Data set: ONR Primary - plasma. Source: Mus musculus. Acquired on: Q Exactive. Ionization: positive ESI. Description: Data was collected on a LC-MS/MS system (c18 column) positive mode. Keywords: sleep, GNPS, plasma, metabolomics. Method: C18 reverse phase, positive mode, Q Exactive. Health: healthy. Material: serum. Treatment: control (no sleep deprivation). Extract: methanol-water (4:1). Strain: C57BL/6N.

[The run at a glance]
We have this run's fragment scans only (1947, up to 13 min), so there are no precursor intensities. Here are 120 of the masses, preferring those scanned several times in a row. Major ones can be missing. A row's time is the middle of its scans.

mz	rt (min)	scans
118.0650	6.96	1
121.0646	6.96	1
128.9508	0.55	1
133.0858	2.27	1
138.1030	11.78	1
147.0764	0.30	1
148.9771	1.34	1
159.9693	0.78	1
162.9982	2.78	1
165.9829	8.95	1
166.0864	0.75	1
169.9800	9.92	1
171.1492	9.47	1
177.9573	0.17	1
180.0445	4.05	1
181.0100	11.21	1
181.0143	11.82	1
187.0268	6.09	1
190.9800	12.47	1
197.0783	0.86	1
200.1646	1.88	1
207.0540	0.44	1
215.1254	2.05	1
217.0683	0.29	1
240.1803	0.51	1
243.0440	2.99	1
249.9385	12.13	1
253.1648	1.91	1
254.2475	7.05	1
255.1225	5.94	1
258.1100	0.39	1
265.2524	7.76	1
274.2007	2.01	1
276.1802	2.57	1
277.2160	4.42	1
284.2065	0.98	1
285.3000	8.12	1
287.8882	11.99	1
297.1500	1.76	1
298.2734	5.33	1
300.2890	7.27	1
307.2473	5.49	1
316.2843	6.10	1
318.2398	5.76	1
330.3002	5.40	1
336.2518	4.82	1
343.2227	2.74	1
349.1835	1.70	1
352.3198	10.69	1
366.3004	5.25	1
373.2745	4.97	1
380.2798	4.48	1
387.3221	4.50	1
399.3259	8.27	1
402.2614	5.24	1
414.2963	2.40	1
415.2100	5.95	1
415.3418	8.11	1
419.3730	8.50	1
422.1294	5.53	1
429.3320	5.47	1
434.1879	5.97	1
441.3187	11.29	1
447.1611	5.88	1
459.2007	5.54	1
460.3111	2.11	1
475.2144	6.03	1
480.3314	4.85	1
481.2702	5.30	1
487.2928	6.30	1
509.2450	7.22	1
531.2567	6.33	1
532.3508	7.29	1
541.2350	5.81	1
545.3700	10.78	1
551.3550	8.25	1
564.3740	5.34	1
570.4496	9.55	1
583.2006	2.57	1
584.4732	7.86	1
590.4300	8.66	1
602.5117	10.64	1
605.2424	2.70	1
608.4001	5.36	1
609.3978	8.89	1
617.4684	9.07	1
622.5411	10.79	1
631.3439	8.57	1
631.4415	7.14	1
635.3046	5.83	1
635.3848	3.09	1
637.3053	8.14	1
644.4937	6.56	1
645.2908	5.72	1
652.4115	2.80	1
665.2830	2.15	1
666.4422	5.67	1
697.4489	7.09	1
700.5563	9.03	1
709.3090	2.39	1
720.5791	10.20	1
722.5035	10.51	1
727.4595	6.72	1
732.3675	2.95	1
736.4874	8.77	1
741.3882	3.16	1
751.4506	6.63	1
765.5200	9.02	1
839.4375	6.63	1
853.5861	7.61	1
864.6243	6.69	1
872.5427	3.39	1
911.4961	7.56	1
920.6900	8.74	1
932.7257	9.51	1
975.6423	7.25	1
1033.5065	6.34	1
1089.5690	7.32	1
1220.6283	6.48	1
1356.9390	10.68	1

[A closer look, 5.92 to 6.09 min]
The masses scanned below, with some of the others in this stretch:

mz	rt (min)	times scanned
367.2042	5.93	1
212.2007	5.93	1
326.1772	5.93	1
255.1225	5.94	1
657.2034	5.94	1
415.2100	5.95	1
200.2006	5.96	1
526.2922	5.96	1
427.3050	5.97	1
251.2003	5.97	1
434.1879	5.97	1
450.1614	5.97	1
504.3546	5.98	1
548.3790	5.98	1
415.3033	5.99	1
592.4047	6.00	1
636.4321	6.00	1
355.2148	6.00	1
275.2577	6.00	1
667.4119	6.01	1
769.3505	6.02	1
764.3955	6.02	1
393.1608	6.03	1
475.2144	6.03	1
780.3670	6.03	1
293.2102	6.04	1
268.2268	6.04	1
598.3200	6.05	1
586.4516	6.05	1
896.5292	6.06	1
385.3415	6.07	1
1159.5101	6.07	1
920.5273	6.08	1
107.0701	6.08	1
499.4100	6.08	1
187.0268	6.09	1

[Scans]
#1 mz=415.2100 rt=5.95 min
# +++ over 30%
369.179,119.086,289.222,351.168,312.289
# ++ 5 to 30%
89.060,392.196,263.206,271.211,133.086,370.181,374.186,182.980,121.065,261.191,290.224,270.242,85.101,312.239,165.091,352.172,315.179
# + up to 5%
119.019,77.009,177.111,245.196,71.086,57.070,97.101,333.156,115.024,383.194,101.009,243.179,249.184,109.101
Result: By mass alone: 121.065 C8H9O+, 119.086 C9H11+, 89.060 C4H9O2+, 85.101 C6H13+.

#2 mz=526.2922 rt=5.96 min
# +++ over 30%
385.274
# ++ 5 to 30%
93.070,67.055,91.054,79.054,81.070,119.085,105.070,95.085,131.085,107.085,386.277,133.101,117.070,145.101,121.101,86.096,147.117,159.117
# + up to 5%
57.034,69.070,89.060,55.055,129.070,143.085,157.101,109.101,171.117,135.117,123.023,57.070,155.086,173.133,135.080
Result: Fragments are those of a lysophosphatidylethanolamine. Mass fits LPE 22:6, C27H44NO7P, as [M+H]+.
Peak assignments:
- 385.274: C25H37O3+
- 159.117: C12H15+
- 147.117: C11H15+
- 145.101: C11H13+
- 143.085: C11H11+
- 131.085: C10H11+
- 129.070: C10H9+
- 121.101: C9H13+
- 119.085: C9H11+
- 117.070: C9H9+
- 107.085: C8H11+
- 105.070: C8H9+
- 95.085: C7H11+
- 93.070: C7H9+
- 91.054: C7H7+
- 81.070: C6H9+
- 79.054: C6H7+
- 69.070: C5H9+
- 67.055: C5H7+
- 57.034: C3H5O+
- 55.055: C4H7+

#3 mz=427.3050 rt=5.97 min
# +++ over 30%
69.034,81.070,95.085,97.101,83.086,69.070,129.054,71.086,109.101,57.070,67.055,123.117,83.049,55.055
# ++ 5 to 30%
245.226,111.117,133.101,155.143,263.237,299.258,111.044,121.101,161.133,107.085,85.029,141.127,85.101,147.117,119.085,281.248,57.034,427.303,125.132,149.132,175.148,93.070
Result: Ion formula C24H43O6+; adduct and structure open.
Peak assignments:
- 427.303: precursor
- 299.258: C18H35O3+
- 281.248: C18H33O2+
- 263.237: C18H31O+
- 245.226: C18H29+
- 175.148: C13H19+
- 161.133: C12H17+
- 155.143: C10H19O+
- 149.132: C11H17+
- 147.117: C11H15+
- 141.127: C9H17O+
- 129.054: C6H9O3+
- 125.132: C9H17+
- 123.117: C9H15+
- 121.101: C9H13+
- 119.085: C9H11+
- 111.117: C8H15+
- 111.044: C6H7O2+
- 109.101: C8H13+
- 107.085: C8H11+
- 97.101: C7H13+
- 95.085: C7H11+
- 93.070: C7H9+
- 85.101: C6H13+
- 85.029: C4H5O2+
- 83.086: C6H11+
- 83.049: C5H7O+
- 81.070: C6H9+
- 71.086: C5H11+
- 69.070: C5H9+
- 69.034: C4H5O+
- 67.055: C5H7+
- 57.070: C4H9+
- 57.034: C3H5O+
- 55.055: C4H7+
Ranked candidates:
- 0.09 CCCCCC=CCC=CCCCCCCCC(=O)OC(CO)C1OCC(O)C1O as [M+H]+
- 0.04 CCCCCCC(O)CC=CCCCCCCCC(=O)OC(CO)C1OCC(O)C1O as [M+H-H2O]+
- 0.87 something else

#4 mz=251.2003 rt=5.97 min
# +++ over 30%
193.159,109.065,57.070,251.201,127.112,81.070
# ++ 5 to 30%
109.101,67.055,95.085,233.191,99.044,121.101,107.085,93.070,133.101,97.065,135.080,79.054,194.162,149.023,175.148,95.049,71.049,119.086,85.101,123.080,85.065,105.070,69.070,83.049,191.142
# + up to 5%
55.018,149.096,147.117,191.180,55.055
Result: Ion formula C16H27O2+; adduct and structure open.
Peak assignments:
- 251.201: precursor
- 233.191: C16H25O+ (H2O lost)
- 193.159: C13H21O+ (C3H6O lost)
- 191.180: C14H23+ (C2H4O2 lost)
- 191.142: C13H19O+ (C3H8O lost)
- 175.148: C13H19+ (C3H8O2 lost)
- 149.096: C10H13O+
- 147.117: C11H15+
- 135.080: C9H11O+
- 127.112: C8H15O+
- 123.080: C8H11O+
- 121.101: C9H13+
- 119.086: C9H11+
- 109.101: C8H13+
- 109.065: C7H9O+
- 107.085: C8H11+
- 105.070: C8H9+
- 99.044: C5H7O2+
- 97.065: C6H9O+
- 95.085: C7H11+
- 95.049: C6H7O+
- 93.070: C7H9+
- 85.101: C6H13+
- 85.065: C5H9O+
- 83.049: C5H7O+
- 81.070: C6H9+
- 79.054: C6H7+
- 71.049: C4H7O+
- 69.070: C5H9+
- 67.055: C5H7+
- 57.070: C4H9+
- 55.055: C4H7+
- 55.018: C3H3O+

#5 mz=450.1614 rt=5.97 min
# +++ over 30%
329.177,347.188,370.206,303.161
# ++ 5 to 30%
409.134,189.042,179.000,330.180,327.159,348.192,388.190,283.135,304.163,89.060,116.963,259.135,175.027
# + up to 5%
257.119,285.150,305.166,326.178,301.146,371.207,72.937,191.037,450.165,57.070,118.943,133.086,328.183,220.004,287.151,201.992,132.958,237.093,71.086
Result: Mass differences fit SO3 to 370.206. By mass alone: 89.060 C4H9O2+.

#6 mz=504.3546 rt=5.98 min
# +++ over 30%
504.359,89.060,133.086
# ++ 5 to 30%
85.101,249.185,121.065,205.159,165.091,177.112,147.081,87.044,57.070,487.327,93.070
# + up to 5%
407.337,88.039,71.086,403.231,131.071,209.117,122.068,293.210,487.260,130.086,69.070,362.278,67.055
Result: By mass alone: 121.065 C8H9O+, 93.070 C7H9+, 89.060 C4H9O2+, 88.039 C3H6NO2+, 87.044 C4H7O2+, 85.101 C6H13+, 71.086 C5H11+, 57.070 C4H9+. Formula candidates: C26H50NO8+ 0.41.

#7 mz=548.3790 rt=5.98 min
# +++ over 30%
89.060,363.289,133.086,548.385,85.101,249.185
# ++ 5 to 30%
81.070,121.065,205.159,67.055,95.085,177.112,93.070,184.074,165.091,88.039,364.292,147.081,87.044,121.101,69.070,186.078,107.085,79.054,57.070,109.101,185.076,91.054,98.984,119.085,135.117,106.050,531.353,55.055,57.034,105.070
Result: By mass alone: 135.117 C10H15+, 121.101 C9H13+, 121.065 C8H9O+, 119.085 C9H11+, 109.101 C8H13+, 107.085 C8H11+, 106.050 C3H8NO3+, 105.070 C8H9+, 95.085 C7H11+, 93.070 C7H9+, 91.054 C7H7+, 89.060 C4H9O2+, 88.039 C3H6NO2+, 87.044 C4H7O2+, 85.101 C6H13+, 81.070 C6H9+, 79.054 C6H7+, 69.070 C5H9+, 67.055 C5H7+, 57.070 C4H9+, 57.034 C3H5O+, 55.055 C4H7+.

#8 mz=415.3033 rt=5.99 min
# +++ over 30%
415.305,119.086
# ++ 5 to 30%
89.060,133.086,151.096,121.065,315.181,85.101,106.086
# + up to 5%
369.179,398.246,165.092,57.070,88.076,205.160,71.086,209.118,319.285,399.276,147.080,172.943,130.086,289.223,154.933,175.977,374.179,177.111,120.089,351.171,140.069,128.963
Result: By mass alone: 165.092 C10H13O2+, 121.065 C8H9O+, 119.086 C9H11+, 106.086 C4H12NO2+, 89.060 C4H9O2+, 88.076 C4H10NO+, 85.101 C6H13+, 71.086 C5H11+, 57.070 C4H9+.

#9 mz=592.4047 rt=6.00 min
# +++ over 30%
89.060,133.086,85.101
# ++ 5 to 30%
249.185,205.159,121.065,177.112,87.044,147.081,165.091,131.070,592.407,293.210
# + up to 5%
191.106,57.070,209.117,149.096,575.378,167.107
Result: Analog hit: Nonoxynol-9 | CCCCCCCCCc1ccc(OCCOCCOCCOCCOCCOCCOCCOCCOCCO)cc1 | [M+NH4]+ | delta -42.0470 | -C3H6. That gives C30H54O10 ([M+NH4]+). Treat the relationship as a lead only.
Peak assignments:
- 592.407: precursor
- 575.378: C30H55O10+ (NH3 lost)
- 249.185: C16H25O2+
- 209.117: C12H17O3+
- 205.159: C14H21O+
- 191.106: C12H15O2+
- 177.112: C8H17O4+
- 165.091: C10H13O2+
- 149.096: C10H13O+
- 147.081: C10H11O+
- 131.070: C6H11O3+
- 121.065: C8H9O+
- 89.060: C4H9O2+
- 87.044: C4H7O2+
- 85.101: C6H13+
- 57.070: C4H9+

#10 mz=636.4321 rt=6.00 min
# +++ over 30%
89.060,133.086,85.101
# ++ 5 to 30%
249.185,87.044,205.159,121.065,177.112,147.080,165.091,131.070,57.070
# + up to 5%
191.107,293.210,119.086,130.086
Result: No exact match. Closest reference: Nonoxynol-9, CCCCCCCCCc1ccc(OCCOCCOCCOCCOCCOCCOCCOCCOCCO)cc1 ([M+NH4]+ 634.4525), shifted by +1.9793 (+O -CH2). Ion C32H62NO11+, neutral C32H58O11. The link is tentative.
Peak assignments:
- 293.210: C18H29O3+
- 249.185: C16H25O2+
- 191.107: C12H15O2+
- 177.112: C8H17O4+
- 165.091: C10H13O2+
- 147.080: C10H11O+
- 131.070: C6H11O3+
- 121.065: C8H9O+
- 119.086: C9H11+
- 89.060: C4H9O2+
- 87.044: C4H7O2+
- 85.101: C6H13+
- 57.070: C4H9+

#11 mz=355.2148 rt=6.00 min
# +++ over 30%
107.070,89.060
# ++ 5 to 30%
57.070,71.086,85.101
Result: [M+H]+ of C16H34O6S; probably 2-(2-dodecoxyethoxy)ethyl hydrogen sulfate, CCCCCCCCCCCCOCCOCCOS(=O)(=O)O or a near isomer.
Peak assignments:
- 107.070: C4H11O3+
- 89.060: C4H9O2+
- 85.101: C6H13+
- 71.086: C5H11+
- 57.070: C4H9+

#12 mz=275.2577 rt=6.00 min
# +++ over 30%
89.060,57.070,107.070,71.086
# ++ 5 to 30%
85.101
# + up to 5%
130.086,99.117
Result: [M+H]+ of C16H34O3; a weak lead is 2-(2-dodecoxyethoxy)ethanol, CCCCCCCCCCCCOCCOCCO or something close to it.
Peak assignments:
- 107.070: C4H11O3+
- 85.101: C6H13+
- 71.086: C5H11+
- 57.070: C4H9+

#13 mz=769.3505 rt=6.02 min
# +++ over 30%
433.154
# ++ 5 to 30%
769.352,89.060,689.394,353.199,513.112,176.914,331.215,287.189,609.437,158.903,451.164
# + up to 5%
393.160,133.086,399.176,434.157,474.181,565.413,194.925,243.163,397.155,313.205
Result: Mass differences fit SO3 to 689.394. By mass alone: 89.060 C4H9O2+.

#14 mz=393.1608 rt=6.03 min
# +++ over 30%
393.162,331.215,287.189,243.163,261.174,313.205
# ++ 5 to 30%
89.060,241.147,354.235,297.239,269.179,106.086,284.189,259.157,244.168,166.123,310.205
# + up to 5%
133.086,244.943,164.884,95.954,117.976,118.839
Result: Mass differences fit SO3 to 313.205. By mass alone: 166.123 C10H16NO+, 106.086 C4H12NO2+, 89.060 C4H9O2+.

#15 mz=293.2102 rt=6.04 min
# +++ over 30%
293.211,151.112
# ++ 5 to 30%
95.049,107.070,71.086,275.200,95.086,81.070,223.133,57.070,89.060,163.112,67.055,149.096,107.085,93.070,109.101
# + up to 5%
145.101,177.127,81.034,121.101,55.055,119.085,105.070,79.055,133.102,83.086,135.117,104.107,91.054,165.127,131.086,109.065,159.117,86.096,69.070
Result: Ion formula C18H29O3+; adduct and structure open.
Peak assignments:
- 293.211: precursor
- 275.200: C18H27O2+ (H2O lost)
- 223.133: C13H19O3+ (C5H10 lost)
- 177.127: C12H17O+
- 165.127: C11H17O+
- 163.112: C11H15O+
- 159.117: C12H15+
- 151.112: C10H15O+
- 149.096: C10H13O+
- 145.101: C11H13+
- 135.117: C10H15+
- 131.086: C10H11+
- 121.101: C9H13+
- 119.085: C9H11+
- 109.101: C8H13+
- 109.065: C7H9O+
- 107.085: C8H11+
- 107.070: C4H11O3+
- 105.070: C8H9+
- 95.086: C7H11+
- 95.049: C6H7O+
- 93.070: C7H9+
- 91.054: C7H7+
- 83.086: C6H11+
- 81.070: C6H9+
- 81.034: C5H5O+
- 79.055: C6H7+
- 71.086: C5H11+
- 69.070: C5H9+
- 67.055: C5H7+
- 57.070: C4H9+
- 55.055: C4H7+

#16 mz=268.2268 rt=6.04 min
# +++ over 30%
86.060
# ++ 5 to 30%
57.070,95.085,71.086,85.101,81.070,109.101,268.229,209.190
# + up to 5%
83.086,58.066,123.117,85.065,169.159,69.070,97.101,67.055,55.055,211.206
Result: Ion formula C16H30NO2+; adduct and structure open.
Peak assignments:
- 268.229: precursor
- 209.190: C14H25O+ (C2H5NO lost)
- 109.101: C8H13+
- 95.085: C7H11+
- 86.060: C4H8NO+
- 85.101: C6H13+
- 81.070: C6H9+
- 71.086: C5H11+
- 57.070: C4H9+

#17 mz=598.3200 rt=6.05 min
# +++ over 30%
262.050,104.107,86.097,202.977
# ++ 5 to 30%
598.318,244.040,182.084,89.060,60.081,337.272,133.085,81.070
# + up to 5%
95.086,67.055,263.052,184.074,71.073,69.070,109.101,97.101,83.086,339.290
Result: By mass alone: 104.107 C5H14NO+, 89.060 C4H9O2+, 86.097 C5H12N+, 81.070 C6H9+, 60.081 C3H10N+.

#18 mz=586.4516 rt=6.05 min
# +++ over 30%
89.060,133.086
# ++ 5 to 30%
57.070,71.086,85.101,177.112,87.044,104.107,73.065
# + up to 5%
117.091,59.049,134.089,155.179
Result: [M+NH4]+ of C29H60O10; a weak lead is CCCCCCCCCCCOCCOCCOCCOCCOCCOCCOCCOCCOCCO or something close to it. Likely class: Organooxygen compounds.
Peak assignments:
- 177.112: C8H17O4+
- 89.060: C4H9O2+
- 87.044: C4H7O2+
- 85.101: C6H13+
- 73.065: C4H9O+
- 71.086: C5H11+
- 57.070: C4H9+
Ranked candidates for C29H60O10 [M+NH4]+:
- 0.36 CCCCCCCCCCCOCCOCCOCCOCCOCCOCCOCCOCCOCCO
- 0.64 something else

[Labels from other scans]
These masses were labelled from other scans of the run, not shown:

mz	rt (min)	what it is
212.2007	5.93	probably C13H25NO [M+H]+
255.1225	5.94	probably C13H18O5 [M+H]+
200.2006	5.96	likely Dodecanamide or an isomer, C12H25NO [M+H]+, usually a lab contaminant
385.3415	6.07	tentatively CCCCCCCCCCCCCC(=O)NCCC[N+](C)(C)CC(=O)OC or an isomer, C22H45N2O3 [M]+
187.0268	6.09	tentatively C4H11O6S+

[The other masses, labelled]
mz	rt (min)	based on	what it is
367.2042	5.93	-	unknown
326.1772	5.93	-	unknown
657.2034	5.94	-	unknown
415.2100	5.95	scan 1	unknown
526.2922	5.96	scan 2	LPE 22:6, C27H44NO7P [M+H]+
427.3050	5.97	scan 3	C24H43O6+
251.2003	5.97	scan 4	C16H27O2+
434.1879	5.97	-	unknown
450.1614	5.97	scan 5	unknown
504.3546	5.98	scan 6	unknown
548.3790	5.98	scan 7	unknown
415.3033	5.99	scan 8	unknown
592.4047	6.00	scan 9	probably C30H54O10 [M+NH4]+
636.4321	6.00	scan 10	probably C32H58O11 [M+NH4]+
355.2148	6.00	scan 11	likely 2-(2-dodecoxyethoxy)ethyl hydrogen sulfate or an isomer, C16H34O6S [M+H]+, usually a lab contaminant
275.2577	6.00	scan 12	tentatively 2-(2-dodecoxyethoxy)ethanol or an isomer, C16H34O3 [M+H]+, usually a lab contaminant
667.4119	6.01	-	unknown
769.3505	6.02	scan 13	unknown
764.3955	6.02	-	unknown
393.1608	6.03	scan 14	unknown
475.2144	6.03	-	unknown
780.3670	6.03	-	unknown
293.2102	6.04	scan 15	C18H29O3+
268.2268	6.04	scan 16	C16H30NO2+
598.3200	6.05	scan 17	unknown
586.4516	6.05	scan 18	tentatively CCCCCCCCCCCOCCOCCOCCOCCOCCOCCOCCOCCOCCO or an isomer, C29H60O10 [M+NH4]+, usually a lab contaminant
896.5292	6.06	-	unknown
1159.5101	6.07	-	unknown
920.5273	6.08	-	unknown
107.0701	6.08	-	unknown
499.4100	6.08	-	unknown